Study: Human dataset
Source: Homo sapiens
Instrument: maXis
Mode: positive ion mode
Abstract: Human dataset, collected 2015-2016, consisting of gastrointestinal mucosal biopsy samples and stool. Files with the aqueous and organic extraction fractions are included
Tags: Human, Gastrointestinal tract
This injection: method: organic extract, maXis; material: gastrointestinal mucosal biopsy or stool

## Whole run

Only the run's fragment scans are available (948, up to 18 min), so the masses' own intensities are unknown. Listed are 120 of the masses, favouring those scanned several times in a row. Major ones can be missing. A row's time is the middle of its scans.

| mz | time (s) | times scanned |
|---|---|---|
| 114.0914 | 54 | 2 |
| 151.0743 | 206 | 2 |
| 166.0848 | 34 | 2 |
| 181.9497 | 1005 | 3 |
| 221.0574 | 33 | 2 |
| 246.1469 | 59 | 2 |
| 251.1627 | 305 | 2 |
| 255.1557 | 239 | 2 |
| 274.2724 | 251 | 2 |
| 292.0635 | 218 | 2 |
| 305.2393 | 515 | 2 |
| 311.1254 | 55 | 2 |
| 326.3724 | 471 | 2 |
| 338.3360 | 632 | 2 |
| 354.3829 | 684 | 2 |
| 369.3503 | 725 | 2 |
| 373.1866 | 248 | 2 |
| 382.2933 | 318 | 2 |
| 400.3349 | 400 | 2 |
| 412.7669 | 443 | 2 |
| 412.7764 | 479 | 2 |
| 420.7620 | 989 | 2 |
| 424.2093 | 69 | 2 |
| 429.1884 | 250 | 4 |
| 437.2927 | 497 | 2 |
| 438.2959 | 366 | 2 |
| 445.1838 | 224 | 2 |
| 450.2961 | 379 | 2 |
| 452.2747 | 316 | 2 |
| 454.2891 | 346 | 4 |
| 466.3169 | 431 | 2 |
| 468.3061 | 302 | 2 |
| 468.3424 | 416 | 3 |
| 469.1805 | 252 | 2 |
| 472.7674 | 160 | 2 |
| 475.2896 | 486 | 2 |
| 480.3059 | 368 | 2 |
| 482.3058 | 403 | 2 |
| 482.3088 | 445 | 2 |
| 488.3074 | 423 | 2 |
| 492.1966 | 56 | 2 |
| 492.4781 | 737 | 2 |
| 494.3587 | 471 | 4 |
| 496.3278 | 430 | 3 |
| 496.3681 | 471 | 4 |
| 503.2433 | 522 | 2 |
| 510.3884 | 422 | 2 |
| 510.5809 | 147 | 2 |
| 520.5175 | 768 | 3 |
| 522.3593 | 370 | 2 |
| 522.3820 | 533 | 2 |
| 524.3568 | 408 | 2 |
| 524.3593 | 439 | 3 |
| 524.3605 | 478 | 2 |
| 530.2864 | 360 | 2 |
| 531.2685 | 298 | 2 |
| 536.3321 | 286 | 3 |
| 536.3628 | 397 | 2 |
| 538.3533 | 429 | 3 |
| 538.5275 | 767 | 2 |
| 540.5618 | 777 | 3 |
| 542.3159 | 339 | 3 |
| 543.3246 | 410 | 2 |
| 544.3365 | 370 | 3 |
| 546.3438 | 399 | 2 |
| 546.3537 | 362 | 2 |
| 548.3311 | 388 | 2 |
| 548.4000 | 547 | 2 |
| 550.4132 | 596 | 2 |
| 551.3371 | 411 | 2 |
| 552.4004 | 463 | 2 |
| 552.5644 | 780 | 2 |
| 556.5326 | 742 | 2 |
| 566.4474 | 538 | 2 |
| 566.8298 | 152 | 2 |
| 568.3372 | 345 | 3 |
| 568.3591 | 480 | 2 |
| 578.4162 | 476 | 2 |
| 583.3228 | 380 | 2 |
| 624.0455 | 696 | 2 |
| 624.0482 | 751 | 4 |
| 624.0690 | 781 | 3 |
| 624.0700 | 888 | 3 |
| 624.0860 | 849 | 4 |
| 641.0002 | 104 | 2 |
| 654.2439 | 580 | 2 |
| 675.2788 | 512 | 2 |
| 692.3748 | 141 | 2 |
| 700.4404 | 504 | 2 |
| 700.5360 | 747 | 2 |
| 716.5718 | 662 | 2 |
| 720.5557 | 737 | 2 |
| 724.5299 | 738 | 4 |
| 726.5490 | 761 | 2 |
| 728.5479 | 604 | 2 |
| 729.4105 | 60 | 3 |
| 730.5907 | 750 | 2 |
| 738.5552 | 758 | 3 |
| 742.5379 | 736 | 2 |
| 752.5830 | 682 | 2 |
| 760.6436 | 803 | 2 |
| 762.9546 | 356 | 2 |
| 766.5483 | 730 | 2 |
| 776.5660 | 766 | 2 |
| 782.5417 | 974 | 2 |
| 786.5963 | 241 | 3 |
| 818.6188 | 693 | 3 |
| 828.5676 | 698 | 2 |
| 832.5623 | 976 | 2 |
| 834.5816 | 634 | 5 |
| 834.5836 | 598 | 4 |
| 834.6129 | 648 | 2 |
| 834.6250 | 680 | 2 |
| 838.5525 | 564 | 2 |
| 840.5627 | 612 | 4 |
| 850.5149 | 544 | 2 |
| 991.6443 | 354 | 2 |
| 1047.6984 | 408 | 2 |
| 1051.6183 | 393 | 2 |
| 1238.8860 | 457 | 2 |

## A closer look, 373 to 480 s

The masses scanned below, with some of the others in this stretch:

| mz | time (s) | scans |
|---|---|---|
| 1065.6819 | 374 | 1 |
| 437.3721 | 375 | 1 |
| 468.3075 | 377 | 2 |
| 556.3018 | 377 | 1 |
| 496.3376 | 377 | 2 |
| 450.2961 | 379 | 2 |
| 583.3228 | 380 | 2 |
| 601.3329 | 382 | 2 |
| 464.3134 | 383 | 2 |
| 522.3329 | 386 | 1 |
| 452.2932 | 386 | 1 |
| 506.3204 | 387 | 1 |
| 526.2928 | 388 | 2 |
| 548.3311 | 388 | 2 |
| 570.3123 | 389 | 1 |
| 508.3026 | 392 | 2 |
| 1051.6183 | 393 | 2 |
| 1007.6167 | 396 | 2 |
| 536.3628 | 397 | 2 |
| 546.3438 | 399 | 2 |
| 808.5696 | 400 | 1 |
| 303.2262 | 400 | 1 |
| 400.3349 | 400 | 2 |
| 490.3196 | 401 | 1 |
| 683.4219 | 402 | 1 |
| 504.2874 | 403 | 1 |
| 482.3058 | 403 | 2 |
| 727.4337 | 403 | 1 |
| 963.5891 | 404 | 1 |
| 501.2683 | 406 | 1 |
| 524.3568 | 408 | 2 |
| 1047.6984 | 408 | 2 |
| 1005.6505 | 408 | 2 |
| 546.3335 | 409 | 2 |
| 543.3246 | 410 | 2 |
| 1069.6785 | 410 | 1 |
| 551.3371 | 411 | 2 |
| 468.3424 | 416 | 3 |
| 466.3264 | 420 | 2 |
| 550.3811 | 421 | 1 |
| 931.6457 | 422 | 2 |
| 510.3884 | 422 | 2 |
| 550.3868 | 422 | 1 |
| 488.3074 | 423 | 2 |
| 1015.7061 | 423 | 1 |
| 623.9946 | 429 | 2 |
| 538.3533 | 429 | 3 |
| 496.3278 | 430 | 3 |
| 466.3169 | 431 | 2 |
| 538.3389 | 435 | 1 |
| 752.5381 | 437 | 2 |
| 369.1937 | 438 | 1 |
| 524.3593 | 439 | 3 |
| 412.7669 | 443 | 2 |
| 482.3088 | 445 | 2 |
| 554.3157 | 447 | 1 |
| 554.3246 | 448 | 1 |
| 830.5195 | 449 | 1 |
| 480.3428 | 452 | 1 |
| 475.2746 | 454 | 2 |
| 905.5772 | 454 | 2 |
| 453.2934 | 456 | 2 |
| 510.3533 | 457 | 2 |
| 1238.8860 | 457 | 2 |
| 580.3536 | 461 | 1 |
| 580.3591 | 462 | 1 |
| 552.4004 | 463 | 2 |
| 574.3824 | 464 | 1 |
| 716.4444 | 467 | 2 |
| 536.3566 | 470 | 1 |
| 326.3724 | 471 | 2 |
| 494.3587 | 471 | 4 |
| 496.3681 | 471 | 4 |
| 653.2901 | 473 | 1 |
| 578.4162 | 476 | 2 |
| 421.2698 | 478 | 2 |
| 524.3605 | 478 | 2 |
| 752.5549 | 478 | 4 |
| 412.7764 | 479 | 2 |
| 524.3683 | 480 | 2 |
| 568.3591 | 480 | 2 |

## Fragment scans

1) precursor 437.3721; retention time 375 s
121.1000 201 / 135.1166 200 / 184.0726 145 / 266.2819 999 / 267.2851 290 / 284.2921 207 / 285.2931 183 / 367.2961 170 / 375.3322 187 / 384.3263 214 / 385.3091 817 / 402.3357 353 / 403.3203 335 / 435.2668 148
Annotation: Precursor loses H2O + NH3 to 402.3357. Low-mass fragments fit 135.1166 C10H15+, 121.1000 C9H13+. Ranked ion formulas (unconfirmed): C26H49N2O3+, score 0.33.

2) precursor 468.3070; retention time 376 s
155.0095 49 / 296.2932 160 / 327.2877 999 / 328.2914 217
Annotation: lysophosphatidylethanolamine; LPE 17:0; C22H46NO7P; [M+H]+.
Peak assignments:
155.0095: C3H8O5P+
296.2932: C19H38NO+
327.2877: C20H39O3+

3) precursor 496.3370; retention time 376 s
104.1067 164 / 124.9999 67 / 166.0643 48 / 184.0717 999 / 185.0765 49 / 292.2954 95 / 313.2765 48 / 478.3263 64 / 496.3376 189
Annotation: Fragments are those of a lysophosphatidylcholine. Mass fits LPC 16:0, C24H50NO7P, as [M+H]+.
Peak assignments:
104.1067: C5H14NO+
124.9999: C2H6O4P+
166.0643: C12H8N+
478.3263: C24H49NO6P+ (H2O lost)
496.3376: precursor

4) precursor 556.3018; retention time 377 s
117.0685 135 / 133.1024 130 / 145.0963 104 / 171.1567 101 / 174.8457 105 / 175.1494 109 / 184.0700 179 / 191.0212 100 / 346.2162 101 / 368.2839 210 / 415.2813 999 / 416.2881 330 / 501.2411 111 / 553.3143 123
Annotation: Ion formula probably C28H47NO8P+. Likely class: Glycerophospholipids.
Peak assignments:
117.0685: C9H9+
191.0212: C9H5NO4+•
415.2813: C26H39O4+
416.2881: C22H43NO4P+

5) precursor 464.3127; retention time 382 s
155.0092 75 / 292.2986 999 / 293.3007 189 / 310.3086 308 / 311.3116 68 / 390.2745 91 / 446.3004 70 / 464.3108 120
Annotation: Lipid LPE O-18:2 (C23H46NO6P, [M+H]+), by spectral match. The chain is known only by its carbons and double bonds. Class: ether lysophosphatidylethanolamine.
Peak assignments:
155.0092: C3H8O5P+
292.2986: C20H38N+
310.3086: C20H40NO+
390.2745: C20H41NO4P+ (C3H6O2 lost)
446.3004: C23H45NO5P+ (H2O lost)
464.3108: precursor

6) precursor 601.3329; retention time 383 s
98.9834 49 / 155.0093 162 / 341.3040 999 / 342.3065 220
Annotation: Tentatively the lipid LPI 18:0 (C27H53O12P, [M+H]+).
Peak assignments:
98.9834: H4O4P+
155.0093: C3H8O5P+
341.3040: C21H41O3+

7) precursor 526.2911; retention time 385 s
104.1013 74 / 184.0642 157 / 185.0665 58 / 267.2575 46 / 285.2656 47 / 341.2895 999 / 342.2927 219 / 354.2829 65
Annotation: Tentatively the lipid LPE 22:6 (C27H44NO7P, [M+H]+). This scan alone may not settle the call.

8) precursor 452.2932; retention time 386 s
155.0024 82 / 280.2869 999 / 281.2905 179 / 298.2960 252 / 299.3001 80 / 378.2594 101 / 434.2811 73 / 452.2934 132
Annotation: Ranked ion formulas (unconfirmed): C24H42N3O3S+, score 0.13.

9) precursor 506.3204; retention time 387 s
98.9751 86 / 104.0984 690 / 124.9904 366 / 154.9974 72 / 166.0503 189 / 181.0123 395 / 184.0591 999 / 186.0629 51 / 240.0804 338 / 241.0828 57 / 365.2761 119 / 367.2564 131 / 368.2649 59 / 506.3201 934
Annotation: Ion formula probably C25H49NO7P+. This scan alone may not settle the call.

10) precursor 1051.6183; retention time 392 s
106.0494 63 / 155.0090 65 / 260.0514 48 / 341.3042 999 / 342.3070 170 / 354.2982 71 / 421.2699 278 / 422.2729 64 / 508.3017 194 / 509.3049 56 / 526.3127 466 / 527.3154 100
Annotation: The ion is C48H97N2O18P2+. Likely class: Glycerophospholipids.
Peak assignments:
106.0494: C3H8NO3+
155.0090: C3H8O5P+
260.0514: C6H15NO8P+
354.2982: C21H40NO3+

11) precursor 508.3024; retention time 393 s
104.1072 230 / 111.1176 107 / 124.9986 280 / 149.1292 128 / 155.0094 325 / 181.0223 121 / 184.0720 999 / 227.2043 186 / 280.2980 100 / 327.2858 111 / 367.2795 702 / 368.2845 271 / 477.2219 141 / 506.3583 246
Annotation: Ion formula probably C24H47NO8P+. Likely class: Glycerophospholipids.
Peak assignments:
104.1072: C5H14NO+
124.9986: C2H6O4P+
155.0094: C3H8O5P+
280.2980: C19H38N+
327.2858: C20H39O3+
367.2795: C22H39O4+

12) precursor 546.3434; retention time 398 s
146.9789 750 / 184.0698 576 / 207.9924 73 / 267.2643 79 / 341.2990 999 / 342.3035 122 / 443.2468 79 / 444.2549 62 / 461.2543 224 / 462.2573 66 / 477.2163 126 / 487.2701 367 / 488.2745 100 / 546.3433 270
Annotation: Precursor loses C3H9N to 487.2701.

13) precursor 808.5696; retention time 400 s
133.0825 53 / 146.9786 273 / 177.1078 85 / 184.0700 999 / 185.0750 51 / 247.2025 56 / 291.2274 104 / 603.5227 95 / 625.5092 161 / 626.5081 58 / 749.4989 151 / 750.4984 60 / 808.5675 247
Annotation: Ion formula probably C42H83NO11P+. This spectrum alone may not be enough to confirm it.

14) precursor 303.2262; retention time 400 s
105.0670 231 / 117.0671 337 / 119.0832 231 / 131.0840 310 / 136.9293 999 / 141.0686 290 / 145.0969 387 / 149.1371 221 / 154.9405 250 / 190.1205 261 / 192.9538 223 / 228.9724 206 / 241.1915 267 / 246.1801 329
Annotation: Not annotated.

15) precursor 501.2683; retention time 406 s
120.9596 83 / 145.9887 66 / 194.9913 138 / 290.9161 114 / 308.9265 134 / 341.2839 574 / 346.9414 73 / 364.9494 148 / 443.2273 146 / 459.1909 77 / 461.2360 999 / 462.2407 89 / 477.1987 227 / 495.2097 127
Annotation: Ranked ion formulas (unconfirmed): C25H41O10+, score 0.08.

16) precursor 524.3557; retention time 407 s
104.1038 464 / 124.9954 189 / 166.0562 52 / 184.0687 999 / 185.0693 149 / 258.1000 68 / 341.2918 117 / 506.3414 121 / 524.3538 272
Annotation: Ion formula probably C27H51NNaO7+. This ion alone may not settle the call.
Peak assignments:
506.3414: C27H49NNaO6+ (H2O lost)
524.3538: precursor

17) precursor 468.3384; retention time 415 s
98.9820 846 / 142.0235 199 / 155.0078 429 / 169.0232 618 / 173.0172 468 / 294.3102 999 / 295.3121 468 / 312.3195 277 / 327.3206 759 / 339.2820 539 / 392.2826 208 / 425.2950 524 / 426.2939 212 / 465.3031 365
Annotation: Precursor loses C2H8NO4P to 327.3206.

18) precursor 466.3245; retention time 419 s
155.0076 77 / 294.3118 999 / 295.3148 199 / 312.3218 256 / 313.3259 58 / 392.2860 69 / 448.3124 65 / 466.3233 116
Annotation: Probably LPE O-18:1, C23H48NO6P, as [M+H]+. This scan alone may not settle the call.
Peak assignments:
294.3118: C20H40N+
466.3233: precursor

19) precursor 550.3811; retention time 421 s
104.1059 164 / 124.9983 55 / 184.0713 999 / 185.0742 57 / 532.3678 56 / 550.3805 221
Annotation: [M+H]+ of LPC 20:1, C28H56NO7P.
Peak assignments:
104.1059: C5H14NO+
124.9983: C2H6O4P+
550.3805: precursor

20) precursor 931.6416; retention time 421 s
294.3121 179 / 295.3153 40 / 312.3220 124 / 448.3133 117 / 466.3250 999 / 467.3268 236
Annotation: Appears at about the same time as scan 18, and together they fit one molecule, C23H48NO6P, as [M+H]+ there and [2M+H]+ here. The ion is then C46H97N2O12P2+.
Peak assignments:
294.3121: C20H40N+
466.3250: C23H49NO6P+

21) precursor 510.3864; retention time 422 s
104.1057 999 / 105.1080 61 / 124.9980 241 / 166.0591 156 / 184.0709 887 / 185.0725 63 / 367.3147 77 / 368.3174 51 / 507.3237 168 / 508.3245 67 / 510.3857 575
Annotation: Tentatively the lipid LPC O-18:0 (C26H56NO6P, [M+H]+).
Peak assignments:
104.1057: C5H14NO+
124.9980: C2H6O4P+
510.3857: precursor

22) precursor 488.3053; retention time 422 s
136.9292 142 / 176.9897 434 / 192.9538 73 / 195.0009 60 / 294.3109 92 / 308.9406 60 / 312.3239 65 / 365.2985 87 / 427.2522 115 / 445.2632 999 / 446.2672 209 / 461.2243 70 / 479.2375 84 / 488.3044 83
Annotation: Comes out with scan 18, and the two masses fit one molecule, C23H48NO6P, as [M+H]+ there and [M+Na]+ here. Tentatively the lipid LPE O-18:1 (C23H48NO6P, [M+Na]+). This scan alone may not settle the call.
Peak assignments:
195.0009: C3H9NaO6P+
312.3239: C20H42NO+
365.2985: C21H42NaO3+
445.2632: C21H43NaO6P+ (C2H5N lost)
488.3044: precursor

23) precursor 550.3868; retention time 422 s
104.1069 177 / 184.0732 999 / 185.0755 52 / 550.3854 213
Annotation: Lipid: LPC 20:1 (C28H56NO7P, [M+H]+). Double-bond position and branching are not determined.
Peak assignments:
104.1069: C5H14NO+
550.3854: precursor

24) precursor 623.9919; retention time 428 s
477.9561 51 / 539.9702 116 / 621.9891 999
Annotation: Likely inorganic or metal-containing ion.

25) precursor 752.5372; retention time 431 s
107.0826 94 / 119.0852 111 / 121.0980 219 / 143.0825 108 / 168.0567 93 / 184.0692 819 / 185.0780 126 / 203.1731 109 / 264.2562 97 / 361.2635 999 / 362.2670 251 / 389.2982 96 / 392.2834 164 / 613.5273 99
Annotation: Low-mass fragments fit 119.0852 C9H11+.

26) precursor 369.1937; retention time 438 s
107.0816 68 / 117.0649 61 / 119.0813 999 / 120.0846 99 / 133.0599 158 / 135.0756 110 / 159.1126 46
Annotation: Low-mass fragments fit 117.0649 C4H9N2O2+. Ranked ion formulas (unconfirmed): C17H29N4O3S+, score 0.09.

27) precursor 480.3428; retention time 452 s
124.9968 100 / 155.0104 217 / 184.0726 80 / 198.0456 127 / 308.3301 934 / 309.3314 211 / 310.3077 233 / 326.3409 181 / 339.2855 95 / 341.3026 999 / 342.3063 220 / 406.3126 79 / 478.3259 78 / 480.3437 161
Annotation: Tentatively the lipid LPE O-19:1 (C24H50NO6P, [M+H]+).
Peak assignments:
155.0104: C3H8O5P+
308.3301: C21H42N+
310.3077: C20H40NO+
326.3409: C21H44NO+
339.2855: C21H39O3+
341.3026: C21H41O3+
480.3437: precursor

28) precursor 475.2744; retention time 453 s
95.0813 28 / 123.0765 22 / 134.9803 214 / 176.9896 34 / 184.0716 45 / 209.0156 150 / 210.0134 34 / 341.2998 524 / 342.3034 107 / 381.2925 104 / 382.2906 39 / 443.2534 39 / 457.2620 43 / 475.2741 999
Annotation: Ion formula probably C22H45NaO7P+. This scan alone may not settle the call.

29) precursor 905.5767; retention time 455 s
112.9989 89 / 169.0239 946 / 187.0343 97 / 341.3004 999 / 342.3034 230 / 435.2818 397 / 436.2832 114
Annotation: The ion is C44H91O14P2+.

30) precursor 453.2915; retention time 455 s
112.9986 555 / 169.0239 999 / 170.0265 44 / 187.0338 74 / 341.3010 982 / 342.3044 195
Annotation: [M+H]+ of C22H45O7P; a weak lead is CCCCCCCCCCCCCCCCCC(=O)OCC(O)COP(=O)(O)OC or something close to it. Likely class: Glycerophospholipids.
Peak assignments:
112.9986: CH6O4P+
169.0239: C4H10O5P+
341.3010: C21H41O3+
Ranked candidates for C22H45O7P [M+H]+:
CCCCCCCCCCCCCCCCCC(=O)OCC(O)COP(=O)(O)OC: 0.39
CCCCCCCCCCCCCCCCCC(=O)OC(CO)COP(=O)(O)OC (in silico): 0.03
something else: 0.58

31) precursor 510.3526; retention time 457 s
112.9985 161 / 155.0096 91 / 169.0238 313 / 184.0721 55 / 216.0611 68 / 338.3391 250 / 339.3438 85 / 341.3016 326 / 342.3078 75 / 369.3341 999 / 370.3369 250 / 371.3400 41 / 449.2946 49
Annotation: The ion is C25H53NO7P+. Likely class: Glycerophospholipids.
Peak assignments:
112.9985: CH6O4P+
155.0096: C3H8O5P+
216.0611: C5H15NO6P+
338.3391: C22H44NO+
341.3016: C21H41O3+
369.3341: C23H45O3+

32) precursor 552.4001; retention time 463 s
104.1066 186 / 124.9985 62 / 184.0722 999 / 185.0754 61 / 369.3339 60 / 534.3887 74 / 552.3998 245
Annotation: Fragments are those of a lysophosphatidylcholine. Mass fits LPC 20:0, C28H58NO7P, as [M+H]+.
Peak assignments:
104.1066: C5H14NO+
124.9985: C2H6O4P+
369.3339: C23H45O3+
534.3887: C28H57NO6P+ (H2O lost)
552.3998: precursor

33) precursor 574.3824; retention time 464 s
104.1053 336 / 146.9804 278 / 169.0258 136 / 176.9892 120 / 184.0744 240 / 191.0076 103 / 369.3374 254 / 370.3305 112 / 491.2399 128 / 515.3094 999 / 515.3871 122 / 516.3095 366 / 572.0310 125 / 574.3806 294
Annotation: Appears at about the same time as scan 32, and the two masses fit one molecule, C28H58NO7P, as [M+H]+ there and [M+Na]+ here. Tentatively the lipid LPC 20:0 (C28H58NO7P, [M+Na]+).
Peak assignments:
104.1053: C5H14NO+
146.9804: C2H5NaO4P+
191.0076: C4H9NaO5P+
369.3374: C26H43N+•
370.3305: C22H44NO3+
515.3094: C25H49NaO7P+ (C3H9N lost)
574.3806: precursor

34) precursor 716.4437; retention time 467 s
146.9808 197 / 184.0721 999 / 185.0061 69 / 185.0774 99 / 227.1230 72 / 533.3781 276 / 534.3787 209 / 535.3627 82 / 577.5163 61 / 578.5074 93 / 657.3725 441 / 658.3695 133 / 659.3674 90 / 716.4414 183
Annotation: The ion is C35H68NNaO10P+. This ion alone may not settle the call.
Peak assignments:
146.9808: C2H5NaO4P+
185.0061: C7H5O6+
227.1230: C10H20NaO4+
657.3725: C32H59NaO10P+ (C3H9N lost)
658.3695: C31H58NNaO10P+ (C4H10 lost)
716.4414: precursor

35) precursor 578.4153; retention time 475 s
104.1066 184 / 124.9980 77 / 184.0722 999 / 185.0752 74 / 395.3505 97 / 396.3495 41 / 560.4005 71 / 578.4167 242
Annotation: Fragments are those of a lysophosphatidylcholine. Mass fits LPC 22:1, C30H60NO7P, as [M+H]+. The chain is known only by its carbons and double bonds.
Peak assignments:
104.1066: C5H14NO+
124.9980: C2H6O4P+
395.3505: C25H47O3+
560.4005: C30H59NO6P+ (H2O lost)
578.4167: precursor

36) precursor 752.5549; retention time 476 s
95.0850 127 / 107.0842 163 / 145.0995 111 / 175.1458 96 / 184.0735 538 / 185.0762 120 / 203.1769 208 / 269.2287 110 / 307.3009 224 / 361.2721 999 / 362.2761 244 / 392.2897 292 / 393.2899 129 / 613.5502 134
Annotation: The ion is C43H79NO7P+. Likely class: Glycerophospholipids.
Peak assignments:
95.0850: C7H11+
107.0842: C8H11+
145.0995: C11H13+
203.1769: C15H23+
361.2721: C23H37O3+
392.2897: C20H43NO4P+
613.5502: C41H73O3+

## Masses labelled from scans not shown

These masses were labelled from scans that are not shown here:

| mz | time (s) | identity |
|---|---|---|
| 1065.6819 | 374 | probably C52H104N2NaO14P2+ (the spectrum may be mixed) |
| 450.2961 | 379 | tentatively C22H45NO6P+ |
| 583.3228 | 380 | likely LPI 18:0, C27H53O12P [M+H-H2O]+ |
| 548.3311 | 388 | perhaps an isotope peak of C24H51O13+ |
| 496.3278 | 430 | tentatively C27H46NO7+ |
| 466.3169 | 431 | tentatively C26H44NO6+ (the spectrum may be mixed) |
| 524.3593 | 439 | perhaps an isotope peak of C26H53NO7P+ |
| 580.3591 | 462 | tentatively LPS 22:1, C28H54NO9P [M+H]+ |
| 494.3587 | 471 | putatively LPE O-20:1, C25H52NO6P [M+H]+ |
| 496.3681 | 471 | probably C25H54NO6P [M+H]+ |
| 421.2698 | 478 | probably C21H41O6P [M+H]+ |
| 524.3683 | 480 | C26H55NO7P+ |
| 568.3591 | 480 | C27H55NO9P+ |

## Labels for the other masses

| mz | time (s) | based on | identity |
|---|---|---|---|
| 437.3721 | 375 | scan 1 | not assigned |
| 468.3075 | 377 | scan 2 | LPE 17:0, C22H46NO7P [M+H]+ |
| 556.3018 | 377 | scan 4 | tentatively C28H47NO8P+ |
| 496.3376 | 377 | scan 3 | LPC 16:0, C24H50NO7P [M+H]+ |
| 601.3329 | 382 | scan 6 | tentatively LPI 18:0, C27H53O12P [M+H]+ |
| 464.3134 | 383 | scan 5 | putatively LPE O-18:2, C23H46NO6P [M+H]+ |
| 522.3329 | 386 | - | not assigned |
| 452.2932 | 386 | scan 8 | not assigned |
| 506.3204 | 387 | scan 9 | tentatively C25H49NO7P+ |
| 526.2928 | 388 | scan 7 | tentatively LPE 22:6, C27H44NO7P [M+H]+ |
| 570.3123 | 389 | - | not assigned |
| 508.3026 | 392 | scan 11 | tentatively C24H47NO8P+ |
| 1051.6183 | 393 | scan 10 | C48H97N2O18P2+ |
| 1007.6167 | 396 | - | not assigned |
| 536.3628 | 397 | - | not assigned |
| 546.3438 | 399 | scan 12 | not assigned |
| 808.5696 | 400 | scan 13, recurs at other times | tentatively C42H83NO11P+ (perhaps background, or a peak's tail) |
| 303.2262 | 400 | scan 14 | not assigned |
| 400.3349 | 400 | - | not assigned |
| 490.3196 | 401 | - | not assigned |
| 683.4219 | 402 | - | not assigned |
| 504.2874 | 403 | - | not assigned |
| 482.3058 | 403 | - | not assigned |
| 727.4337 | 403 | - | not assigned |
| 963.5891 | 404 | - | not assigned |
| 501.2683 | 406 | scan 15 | not assigned |
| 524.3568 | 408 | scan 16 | tentatively C27H51NNaO7+ |
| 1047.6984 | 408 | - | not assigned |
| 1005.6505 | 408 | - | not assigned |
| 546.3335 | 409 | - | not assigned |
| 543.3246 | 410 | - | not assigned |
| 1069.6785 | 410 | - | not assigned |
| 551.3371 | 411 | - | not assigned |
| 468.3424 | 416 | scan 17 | not assigned |
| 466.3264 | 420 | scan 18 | likely LPE O-18:1, C23H48NO6P [M+H]+ |
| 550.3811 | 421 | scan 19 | LPC 20:1, C28H56NO7P [M+H]+ |
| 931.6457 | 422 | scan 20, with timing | probably [2M+H]+ of the molecule that gives 466.3264 (likely LPE O-18:1) |
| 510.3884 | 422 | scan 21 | tentatively LPC O-18:0, C26H56NO6P [M+H]+ |
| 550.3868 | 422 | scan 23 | LPC 20:1, C28H56NO7P [M+H]+ |
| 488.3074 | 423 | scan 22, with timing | probably [M+Na]+ of the molecule that gives 466.3264 (likely LPE O-18:1) |
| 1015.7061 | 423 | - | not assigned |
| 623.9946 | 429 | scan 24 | probably an inorganic or metal-containing ion |
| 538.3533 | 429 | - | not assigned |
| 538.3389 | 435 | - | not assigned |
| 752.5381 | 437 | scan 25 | not assigned |
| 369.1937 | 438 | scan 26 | not assigned |
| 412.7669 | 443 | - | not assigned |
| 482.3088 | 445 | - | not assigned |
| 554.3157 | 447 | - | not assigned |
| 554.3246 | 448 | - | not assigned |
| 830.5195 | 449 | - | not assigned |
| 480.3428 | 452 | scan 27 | tentatively LPE O-19:1, C24H50NO6P [M+H]+ |
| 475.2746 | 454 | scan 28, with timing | probably [M+Na]+ of the molecule that gives 453.2934 (tentatively CCCCCCCCCCCCCCCCCC(=O)OCC(O)COP(=O)(O)OC or an isomer) |
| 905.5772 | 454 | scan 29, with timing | probably [2M+H]+ of the molecule that gives 453.2934 (tentatively CCCCCCCCCCCCCCCCCC(=O)OCC(O)COP(=O)(O)OC or an isomer) |
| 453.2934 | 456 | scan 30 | tentatively CCCCCCCCCCCCCCCCCC(=O)OCC(O)COP(=O)(O)OC or an isomer, C22H45O7P [M+H]+ |
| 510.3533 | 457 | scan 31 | C25H53NO7P+ |
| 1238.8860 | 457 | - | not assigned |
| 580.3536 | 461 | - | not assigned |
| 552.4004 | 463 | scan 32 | LPC 20:0, C28H58NO7P [M+H]+ |
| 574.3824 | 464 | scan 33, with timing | probably [M+Na]+ of the molecule that gives 552.4004 (LPC 20:0) |
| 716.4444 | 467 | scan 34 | probably C35H68NNaO10P+ |
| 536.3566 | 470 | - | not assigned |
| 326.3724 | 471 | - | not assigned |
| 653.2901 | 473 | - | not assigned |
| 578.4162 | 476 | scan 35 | LPC 22:1, C30H60NO7P [M+H]+ |
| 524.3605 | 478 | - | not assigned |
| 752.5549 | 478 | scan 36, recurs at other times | C43H79NO7P+ (perhaps background, or a peak's tail) |
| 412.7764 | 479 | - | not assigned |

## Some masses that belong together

- At 420 s, 3 masses probably come from one molecule, likely LPE O-18:1 (C23H48NO6P): 466.3264 [M+H]+, 488.3074 [M+Na]+ and 931.6457 [2M+H]+.
- At 456 s, 3 masses probably come from one molecule, tentatively CCCCCCCCCCCCCCCCCC(=O)OCC(O)COP(=O)(O)OC or an isomer (C22H45O7P): 453.2934 [M+H]+, 475.2746 [M+Na]+ and 905.5772 [2M+H]+.
- At 463 s, 2 masses probably come from one molecule, LPC 20:0 (C28H58NO7P): 552.4004 [M+H]+ and 574.3824 [M+Na]+.